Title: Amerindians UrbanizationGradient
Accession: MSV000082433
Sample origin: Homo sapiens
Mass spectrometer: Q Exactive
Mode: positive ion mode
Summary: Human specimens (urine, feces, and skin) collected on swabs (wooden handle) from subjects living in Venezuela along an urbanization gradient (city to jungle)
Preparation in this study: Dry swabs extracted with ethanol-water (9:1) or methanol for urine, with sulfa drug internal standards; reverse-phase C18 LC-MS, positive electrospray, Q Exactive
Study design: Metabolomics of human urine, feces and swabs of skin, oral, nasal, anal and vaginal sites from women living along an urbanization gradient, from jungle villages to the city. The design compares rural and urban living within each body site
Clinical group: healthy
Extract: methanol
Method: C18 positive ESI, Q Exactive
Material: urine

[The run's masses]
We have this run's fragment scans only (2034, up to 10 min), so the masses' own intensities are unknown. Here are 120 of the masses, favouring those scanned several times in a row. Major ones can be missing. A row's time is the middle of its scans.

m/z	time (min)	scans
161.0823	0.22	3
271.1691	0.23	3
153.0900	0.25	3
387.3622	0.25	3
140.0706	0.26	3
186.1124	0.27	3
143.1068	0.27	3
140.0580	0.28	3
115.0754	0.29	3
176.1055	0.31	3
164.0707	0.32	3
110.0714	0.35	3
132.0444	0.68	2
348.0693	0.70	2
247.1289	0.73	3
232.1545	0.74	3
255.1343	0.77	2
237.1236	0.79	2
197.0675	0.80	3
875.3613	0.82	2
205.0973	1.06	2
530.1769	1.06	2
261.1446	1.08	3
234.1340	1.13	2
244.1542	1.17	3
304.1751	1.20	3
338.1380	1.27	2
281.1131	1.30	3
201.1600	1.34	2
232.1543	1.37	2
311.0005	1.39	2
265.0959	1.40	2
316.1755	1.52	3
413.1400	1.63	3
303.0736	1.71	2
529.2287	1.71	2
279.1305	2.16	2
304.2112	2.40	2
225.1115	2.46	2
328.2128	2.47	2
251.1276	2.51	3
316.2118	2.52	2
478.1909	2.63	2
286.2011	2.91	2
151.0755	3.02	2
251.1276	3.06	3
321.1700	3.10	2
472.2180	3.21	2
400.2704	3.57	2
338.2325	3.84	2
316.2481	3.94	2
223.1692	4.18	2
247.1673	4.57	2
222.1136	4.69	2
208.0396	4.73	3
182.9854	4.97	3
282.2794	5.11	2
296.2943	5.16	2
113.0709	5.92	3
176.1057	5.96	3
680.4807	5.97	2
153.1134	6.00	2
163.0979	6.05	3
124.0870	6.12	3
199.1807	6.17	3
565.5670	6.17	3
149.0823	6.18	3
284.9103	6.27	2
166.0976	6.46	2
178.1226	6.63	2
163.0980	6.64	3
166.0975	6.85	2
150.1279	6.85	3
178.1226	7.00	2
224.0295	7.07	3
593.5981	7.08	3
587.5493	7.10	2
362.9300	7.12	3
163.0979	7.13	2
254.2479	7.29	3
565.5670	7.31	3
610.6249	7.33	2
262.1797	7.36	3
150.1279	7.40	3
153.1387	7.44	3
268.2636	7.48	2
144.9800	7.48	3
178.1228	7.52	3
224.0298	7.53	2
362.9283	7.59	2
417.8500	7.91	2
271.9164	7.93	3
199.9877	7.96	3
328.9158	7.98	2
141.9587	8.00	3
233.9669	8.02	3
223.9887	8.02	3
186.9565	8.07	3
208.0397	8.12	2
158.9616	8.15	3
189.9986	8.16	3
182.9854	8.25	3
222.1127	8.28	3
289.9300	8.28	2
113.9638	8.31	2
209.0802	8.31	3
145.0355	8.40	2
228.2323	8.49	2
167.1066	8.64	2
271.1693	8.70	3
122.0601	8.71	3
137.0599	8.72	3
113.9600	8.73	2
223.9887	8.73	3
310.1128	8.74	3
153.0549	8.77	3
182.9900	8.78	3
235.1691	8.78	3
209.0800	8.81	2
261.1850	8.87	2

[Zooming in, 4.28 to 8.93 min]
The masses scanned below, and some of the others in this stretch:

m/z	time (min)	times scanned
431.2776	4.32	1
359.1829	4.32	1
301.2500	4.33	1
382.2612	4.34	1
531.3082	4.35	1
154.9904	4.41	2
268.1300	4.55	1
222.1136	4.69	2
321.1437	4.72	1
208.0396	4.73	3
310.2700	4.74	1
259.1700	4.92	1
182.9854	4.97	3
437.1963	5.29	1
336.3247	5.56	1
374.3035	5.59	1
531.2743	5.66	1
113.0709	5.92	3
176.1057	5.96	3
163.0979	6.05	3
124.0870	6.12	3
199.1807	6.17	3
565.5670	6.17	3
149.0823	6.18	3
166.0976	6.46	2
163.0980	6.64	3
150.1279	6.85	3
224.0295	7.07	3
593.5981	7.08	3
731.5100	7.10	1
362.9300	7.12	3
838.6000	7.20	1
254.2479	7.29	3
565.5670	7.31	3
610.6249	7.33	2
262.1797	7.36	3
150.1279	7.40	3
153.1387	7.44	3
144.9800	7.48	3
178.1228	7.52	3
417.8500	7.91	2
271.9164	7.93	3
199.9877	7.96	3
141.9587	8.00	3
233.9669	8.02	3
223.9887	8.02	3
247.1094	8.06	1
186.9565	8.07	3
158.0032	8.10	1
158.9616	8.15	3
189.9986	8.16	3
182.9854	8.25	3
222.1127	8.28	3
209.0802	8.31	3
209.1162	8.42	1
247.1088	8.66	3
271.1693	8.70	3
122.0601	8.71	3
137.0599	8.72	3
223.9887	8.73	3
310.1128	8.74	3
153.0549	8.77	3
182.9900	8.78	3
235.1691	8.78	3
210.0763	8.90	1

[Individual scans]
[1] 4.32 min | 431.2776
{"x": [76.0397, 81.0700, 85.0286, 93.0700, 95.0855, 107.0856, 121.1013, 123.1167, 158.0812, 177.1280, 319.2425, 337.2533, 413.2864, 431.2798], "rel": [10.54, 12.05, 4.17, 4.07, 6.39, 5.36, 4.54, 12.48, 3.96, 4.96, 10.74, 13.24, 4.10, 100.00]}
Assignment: Low-mass fragments fit 123.1167 C9H15+, 121.1013 C9H13+, 107.0856 C8H11+, 95.0855 C7H11+, 93.0700 C7H9+, 85.0286 C4H5O2+, 81.0700 C6H9+, 76.0397 C2H6NO2+. No confident formula. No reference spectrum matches.

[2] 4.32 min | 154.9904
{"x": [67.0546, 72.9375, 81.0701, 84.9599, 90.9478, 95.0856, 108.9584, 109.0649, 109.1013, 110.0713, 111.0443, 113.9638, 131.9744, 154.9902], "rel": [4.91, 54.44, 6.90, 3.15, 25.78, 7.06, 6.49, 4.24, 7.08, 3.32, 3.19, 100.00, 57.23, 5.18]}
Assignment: Reads as inorganic or metal-containing ion.

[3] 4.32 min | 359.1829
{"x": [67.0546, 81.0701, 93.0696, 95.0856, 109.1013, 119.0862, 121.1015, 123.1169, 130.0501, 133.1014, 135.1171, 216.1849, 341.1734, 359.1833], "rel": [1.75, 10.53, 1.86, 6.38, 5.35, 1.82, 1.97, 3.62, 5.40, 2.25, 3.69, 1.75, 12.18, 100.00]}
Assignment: C19H28NaO5+; most likely C19H28O5 as [M+Na]+. No structure assigned.
Fragment ions:
- 359.1833: C19H28NaO5+ (precursor)
- 341.1734: C19H26NaO4+ loss of H2O
- 135.1171: C10H15+
- 133.1014: C10H13+
- 123.1169: C9H15+
- 121.1015: C9H13+
- 119.0862: C9H11+
- 109.1013: C8H13+
- 95.0856: C7H11+
- 93.0696: C7H9+
- 81.0701: C6H9+
- 67.0546: C5H7+

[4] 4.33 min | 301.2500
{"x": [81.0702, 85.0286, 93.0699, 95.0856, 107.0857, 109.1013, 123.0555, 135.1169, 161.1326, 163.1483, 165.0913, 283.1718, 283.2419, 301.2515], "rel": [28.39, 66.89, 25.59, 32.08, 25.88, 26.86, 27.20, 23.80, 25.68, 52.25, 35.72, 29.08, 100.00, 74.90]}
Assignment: Tentative composition C21H33O+.
Fragment ions:
- 301.2515: C21H33O+ (precursor)
- 283.2419: C21H31+ loss of H2O
- 163.1483: C12H19+
- 161.1326: C12H17+
- 135.1169: C10H15+
- 109.1013: C8H13+
- 107.0857: C8H11+
- 95.0856: C7H11+
- 93.0699: C7H9+
- 81.0702: C6H9+

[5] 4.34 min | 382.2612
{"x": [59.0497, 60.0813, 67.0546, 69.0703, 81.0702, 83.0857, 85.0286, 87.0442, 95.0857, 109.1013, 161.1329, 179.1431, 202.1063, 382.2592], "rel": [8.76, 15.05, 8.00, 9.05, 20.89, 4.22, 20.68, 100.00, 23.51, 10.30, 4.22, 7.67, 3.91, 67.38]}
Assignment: C21H36NO5+; most likely C21H35NO5 as [M+H]+. No structure assigned. Likely class: Fatty Acyls.
Fragment ions:
- 382.2592: C21H36NO5+ (precursor)
- 179.1431: C12H19O+
- 161.1329: C12H17+
- 109.1013: C8H13+
- 95.0857: C7H11+
- 87.0442: C4H7O2+
- 85.0286: C4H5O2+
- 83.0857: C6H11+
- 81.0702: C6H9+
- 69.0703: C5H9+
- 67.0546: C5H7+
- 60.0813: C3H10N+
- 59.0497: C3H7O+

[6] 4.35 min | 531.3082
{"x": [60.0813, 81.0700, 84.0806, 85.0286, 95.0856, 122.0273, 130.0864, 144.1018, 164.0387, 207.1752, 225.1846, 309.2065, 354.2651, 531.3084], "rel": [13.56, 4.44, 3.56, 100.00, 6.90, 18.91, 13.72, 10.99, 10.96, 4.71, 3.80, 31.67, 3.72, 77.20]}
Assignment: Low-mass fragments fit 95.0856 C7H11+, 85.0286 C4H5O2+, 60.0813 C3H10N+. Possible markers: 85.0286 (the acylcarnitine marker). Formula candidates: C26H47N2O7S+, score 0.09. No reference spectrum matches.

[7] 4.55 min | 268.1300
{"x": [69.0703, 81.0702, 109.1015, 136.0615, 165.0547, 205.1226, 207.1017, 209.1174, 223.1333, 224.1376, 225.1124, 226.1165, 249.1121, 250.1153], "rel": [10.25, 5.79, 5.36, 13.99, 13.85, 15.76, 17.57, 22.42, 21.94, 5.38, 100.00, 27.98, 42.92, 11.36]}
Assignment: Low-mass fragments fit 109.1015 C8H13+, 81.0702 C6H9+, 69.0703 C5H9+. No confident formula. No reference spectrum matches.

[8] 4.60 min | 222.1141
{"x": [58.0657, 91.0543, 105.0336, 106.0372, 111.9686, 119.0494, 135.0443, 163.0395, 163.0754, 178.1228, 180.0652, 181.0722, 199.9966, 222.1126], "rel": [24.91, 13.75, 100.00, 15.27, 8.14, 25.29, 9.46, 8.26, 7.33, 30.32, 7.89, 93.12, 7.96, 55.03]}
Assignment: Low-mass fragments fit 91.0543 C7H7+, 58.0657 C3H8N+. No confident formula. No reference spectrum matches.

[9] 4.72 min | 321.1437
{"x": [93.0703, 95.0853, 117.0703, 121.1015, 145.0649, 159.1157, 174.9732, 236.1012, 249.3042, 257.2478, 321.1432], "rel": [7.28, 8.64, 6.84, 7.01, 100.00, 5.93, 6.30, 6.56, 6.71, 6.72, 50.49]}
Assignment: Tentative composition C16H21N2O5+.
Candidates for C16H20N2O5 [M+H]+, with the chance of each:
- Eterobarb, CCC1(c2ccccc2)C(=O)N(COC)C(=O)N(COC)C1=O: 0.47
- not listed: 0.53
Fragment ions:
- 321.1432: C16H21N2O5+ (precursor)
- 145.0649: C10H9O+
- 121.1015: C9H13+
- 117.0703: C9H9+
- 95.0853: C7H11+
- 93.0703: C7H9+

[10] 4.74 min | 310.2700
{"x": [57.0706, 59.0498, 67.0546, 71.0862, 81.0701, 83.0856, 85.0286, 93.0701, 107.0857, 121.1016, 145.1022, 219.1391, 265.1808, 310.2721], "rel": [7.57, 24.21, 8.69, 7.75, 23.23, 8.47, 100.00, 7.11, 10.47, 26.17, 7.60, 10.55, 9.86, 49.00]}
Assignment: Tentative composition C17H37NNaO2+. This ion alone may not settle the call.

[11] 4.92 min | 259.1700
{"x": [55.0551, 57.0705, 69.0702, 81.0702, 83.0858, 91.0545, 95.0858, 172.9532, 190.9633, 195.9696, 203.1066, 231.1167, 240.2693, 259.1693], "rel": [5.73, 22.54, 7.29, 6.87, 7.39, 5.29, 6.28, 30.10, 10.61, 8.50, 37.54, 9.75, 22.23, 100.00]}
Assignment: Tentative composition C17H23O2+.

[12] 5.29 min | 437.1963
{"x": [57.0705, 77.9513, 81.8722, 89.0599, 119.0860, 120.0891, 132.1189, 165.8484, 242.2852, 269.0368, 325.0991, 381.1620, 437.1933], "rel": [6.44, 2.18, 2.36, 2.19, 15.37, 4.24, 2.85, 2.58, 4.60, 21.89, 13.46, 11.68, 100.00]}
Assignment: Tentative composition C24H30NaO6+. A better scan would help confirm this.

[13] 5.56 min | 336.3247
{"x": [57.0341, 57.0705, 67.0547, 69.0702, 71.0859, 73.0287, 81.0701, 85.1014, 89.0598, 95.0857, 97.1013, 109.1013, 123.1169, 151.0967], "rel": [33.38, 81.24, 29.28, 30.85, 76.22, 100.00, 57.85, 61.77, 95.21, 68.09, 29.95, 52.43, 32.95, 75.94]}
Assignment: Low-mass fragments fit 123.1169 C9H15+, 109.1013 C8H13+, 97.1013 C7H13+, 95.0857 C7H11+, 89.0598 C4H9O2+, 85.1014 C6H13+, 81.0701 C6H9+, 73.0287 C3H5O2+, 71.0859 C5H11+, 69.0702 C5H9+, 67.0547 C5H7+, 57.0705 C4H9+, 57.0341 C3H5O+. Possible markers: 89.0598 (polyethylene glycol unit). No confident formula. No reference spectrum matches.

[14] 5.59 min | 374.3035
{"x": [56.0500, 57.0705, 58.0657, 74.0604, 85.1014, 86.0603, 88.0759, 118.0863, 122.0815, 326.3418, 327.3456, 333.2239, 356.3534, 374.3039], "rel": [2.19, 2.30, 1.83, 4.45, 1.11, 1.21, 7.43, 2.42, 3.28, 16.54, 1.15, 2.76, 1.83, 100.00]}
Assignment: Low-mass fragments fit 122.0815 C4H12NO3+, 118.0863 C5H12NO2+, 88.0759 C4H10NO+, 86.0603 C4H8NO+, 85.1014 C6H13+, 74.0604 C3H8NO+, 58.0657 C3H8N+, 57.0705 C4H9+, 56.0500 C3H6N+. No confident formula. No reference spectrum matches.

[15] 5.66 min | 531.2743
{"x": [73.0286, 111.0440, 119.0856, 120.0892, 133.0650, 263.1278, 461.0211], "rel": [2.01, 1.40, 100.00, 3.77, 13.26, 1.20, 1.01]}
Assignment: Formula candidates: C33H39O6+, score 0.70; C25H43N2O8S+, score 0.23. If C33H39O6+: assigned product ions: 133.0650 C9H9O+, 119.0856 C9H11+. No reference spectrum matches.

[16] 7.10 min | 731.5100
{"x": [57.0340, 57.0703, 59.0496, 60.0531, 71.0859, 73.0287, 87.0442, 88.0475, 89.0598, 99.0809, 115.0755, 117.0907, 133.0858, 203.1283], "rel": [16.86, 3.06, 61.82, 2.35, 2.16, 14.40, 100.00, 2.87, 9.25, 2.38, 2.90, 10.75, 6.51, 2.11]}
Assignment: Formula candidates: C43H71O9+, score 0.70. The first would be C43H70O9 as [M+H]+. If C43H71O9+: assigned ions: 117.0907 C6H13O2+, 87.0442 C4H7O2+, 73.0287 C3H5O2+, 59.0496 C3H7O+, 57.0340 C3H5O+. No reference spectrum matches.

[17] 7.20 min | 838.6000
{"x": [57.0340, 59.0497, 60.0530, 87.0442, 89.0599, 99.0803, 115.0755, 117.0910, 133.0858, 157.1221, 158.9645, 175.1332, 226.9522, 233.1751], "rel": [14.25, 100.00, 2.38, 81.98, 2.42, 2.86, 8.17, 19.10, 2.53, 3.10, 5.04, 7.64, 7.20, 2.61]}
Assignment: Low-mass fragments fit 115.0755 C6H11O2+, 87.0442 C4H7O2+, 59.0497 C3H7O+, 57.0340 C3H5O+. No confident formula. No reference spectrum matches.

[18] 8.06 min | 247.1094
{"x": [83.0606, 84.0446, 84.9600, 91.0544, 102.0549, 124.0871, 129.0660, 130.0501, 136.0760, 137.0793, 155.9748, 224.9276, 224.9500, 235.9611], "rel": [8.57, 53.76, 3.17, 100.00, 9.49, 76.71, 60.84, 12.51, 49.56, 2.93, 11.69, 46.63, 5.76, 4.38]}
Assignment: Likely Antineoplaston A10, O=C1CCC(NC(=O)Cc2ccccc2)C(=O)N1 (C13H14N2O3, [M+H]+). Likely class: Carboxylic acids and derivatives.
Candidates, with the chance of each:
- Antineoplaston A10, O=C1CCC(NC(=O)Cc2ccccc2)C(=O)N1 as [M+H]+: 0.76
- Phenylacetylglutamine, NC(=O)CCC(NC(=O)Cc1ccccc1)C(=O)O as [M+H-H2O]+: 0.14
- not listed: 0.10
Fragment ions:
- 136.0760: C8H10NO+ from *NC(=O)Cc1ccccc1
- 130.0501: C5H8NO3+
- 129.0660: C5H9N2O2+ from *NC1CCC(=O)NC1=O
- 102.0549: C4H8NO2+
- 91.0544: C7H7+ benzyl/tropylium
- 84.0446: C4H6NO+
- 83.0606: C4H7N2+

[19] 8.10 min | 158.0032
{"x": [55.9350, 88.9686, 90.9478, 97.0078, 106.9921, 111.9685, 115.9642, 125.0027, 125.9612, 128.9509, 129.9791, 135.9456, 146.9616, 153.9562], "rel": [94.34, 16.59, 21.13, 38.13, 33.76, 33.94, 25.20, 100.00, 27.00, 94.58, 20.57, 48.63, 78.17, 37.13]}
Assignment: Reads as inorganic or metal-containing ion.

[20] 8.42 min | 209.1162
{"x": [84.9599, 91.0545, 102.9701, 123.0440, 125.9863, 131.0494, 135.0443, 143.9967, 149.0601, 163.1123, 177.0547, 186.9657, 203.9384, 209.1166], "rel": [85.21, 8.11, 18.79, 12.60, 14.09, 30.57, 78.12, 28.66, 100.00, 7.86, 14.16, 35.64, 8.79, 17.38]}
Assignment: Ion formula C12H17O3+; adduct and structure open.
Fragment ions:
- 209.1166: C12H17O3+ (precursor)
- 163.1123: C11H15O+ loss of CH2O2
- 149.0601: C9H9O2+ loss of C3H8O
- 135.0443: C8H7O2+ loss of C4H10O
- 131.0494: C9H7O+
- 123.0440: C7H7O2+ loss of C5H10O
- 91.0545: C7H7+

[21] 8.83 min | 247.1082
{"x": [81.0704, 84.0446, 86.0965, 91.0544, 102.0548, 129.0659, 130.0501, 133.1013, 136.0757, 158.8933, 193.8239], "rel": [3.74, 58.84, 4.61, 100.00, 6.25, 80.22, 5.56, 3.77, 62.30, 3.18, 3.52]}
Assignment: Tentatively Antineoplaston A10, O=C1CCC(NC(=O)Cc2ccccc2)C(=O)N1 or a related isomer (C13H14N2O3, [M+H]+). Likely class: Carboxylic acids and derivatives.
Candidates, with the chance of each:
- Antineoplaston A10, O=C1CCC(NC(=O)Cc2ccccc2)C(=O)N1 as [M+H]+: 0.34
- Phenylacetylglutamine, NC(=O)CCC(NC(=O)Cc1ccccc1)C(=O)O as [M+H-H2O]+: 0.11
- O=C1CCC(NC(=O)C2=CC=CCC=C2)C(=O)N1 as [M+H]+: 0.04
- not listed: 0.51
Fragment ions:
- 136.0757: C8H10NO+
- 130.0501: C5H8NO3+
- 129.0659: C5H9N2O2+
- 102.0548: C4H8NO2+
- 91.0544: C7H7+
- 84.0446: C4H6NO+

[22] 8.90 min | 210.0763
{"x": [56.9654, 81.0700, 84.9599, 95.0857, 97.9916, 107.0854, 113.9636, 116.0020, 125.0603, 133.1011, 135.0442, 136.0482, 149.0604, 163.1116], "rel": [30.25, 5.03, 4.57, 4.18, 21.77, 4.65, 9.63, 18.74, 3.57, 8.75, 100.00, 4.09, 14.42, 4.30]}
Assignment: Tentative composition C10H12NO4+.
Fragment ions:
- 149.0604: C9H9O2+ loss of CH3NO2
- 135.0442: C8H7O2+ loss of C2H5NO2
- 107.0854: C8H11+
- 95.0857: C7H11+
- 81.0700: C6H9+

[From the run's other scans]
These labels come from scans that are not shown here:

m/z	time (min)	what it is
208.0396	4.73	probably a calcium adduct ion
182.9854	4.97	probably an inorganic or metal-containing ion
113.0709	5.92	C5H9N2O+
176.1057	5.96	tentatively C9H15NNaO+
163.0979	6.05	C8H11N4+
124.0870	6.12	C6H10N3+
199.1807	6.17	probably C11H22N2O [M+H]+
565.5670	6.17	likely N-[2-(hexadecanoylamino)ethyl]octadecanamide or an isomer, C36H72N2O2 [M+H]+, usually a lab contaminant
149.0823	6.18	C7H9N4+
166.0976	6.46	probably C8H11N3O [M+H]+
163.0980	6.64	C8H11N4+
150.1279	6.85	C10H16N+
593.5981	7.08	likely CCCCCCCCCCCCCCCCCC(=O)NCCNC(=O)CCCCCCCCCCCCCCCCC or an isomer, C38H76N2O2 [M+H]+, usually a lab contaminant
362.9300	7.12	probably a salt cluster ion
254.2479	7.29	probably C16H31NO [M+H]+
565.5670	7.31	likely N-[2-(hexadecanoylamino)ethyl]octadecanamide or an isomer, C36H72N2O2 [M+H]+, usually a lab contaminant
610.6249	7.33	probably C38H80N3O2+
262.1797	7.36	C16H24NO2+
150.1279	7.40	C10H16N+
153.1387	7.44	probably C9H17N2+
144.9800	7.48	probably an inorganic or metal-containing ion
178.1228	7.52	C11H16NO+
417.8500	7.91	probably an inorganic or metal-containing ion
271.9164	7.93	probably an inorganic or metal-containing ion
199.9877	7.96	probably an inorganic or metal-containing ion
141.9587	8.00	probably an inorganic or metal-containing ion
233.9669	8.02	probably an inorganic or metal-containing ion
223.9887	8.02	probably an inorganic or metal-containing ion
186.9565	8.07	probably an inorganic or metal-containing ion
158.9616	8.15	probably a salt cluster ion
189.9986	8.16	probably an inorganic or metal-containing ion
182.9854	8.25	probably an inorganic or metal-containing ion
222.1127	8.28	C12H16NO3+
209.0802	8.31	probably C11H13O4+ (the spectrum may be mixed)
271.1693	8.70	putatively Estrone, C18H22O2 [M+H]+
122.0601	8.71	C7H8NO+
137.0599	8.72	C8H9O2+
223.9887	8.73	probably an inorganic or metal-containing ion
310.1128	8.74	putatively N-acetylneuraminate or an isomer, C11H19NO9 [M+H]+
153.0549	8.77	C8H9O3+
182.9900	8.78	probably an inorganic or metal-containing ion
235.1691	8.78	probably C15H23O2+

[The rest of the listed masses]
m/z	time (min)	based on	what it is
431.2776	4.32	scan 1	not assigned
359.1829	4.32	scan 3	probably C19H28O5 [M+Na]+
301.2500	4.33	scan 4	tentatively C21H33O+
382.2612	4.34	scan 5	probably C21H35NO5 [M+H]+
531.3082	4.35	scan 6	not assigned
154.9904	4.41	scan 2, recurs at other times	probably an inorganic or metal-containing ion (perhaps background, or a peak's tail)
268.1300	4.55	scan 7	not assigned
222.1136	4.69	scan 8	not assigned
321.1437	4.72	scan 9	tentatively C16H21N2O5+
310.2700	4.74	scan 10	tentatively C17H37NNaO2+
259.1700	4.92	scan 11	tentatively C17H23O2+
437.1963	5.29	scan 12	tentatively C24H30NaO6+
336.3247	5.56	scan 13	not assigned
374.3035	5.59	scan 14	not assigned
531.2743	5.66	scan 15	not assigned
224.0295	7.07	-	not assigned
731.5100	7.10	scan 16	not assigned
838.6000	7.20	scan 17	not assigned
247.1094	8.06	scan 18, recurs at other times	likely Antineoplaston A10, C13H14N2O3 [M+H]+ (perhaps background, or a peak's tail)
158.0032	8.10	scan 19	probably an inorganic or metal-containing ion
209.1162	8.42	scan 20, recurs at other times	C12H17O3+ (perhaps background, or a peak's tail)
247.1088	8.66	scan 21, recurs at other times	tentatively Antineoplaston A10 or an isomer, C13H14N2O3 [M+H]+ (perhaps background, or a peak's tail)
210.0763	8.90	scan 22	tentatively C10H12NO4+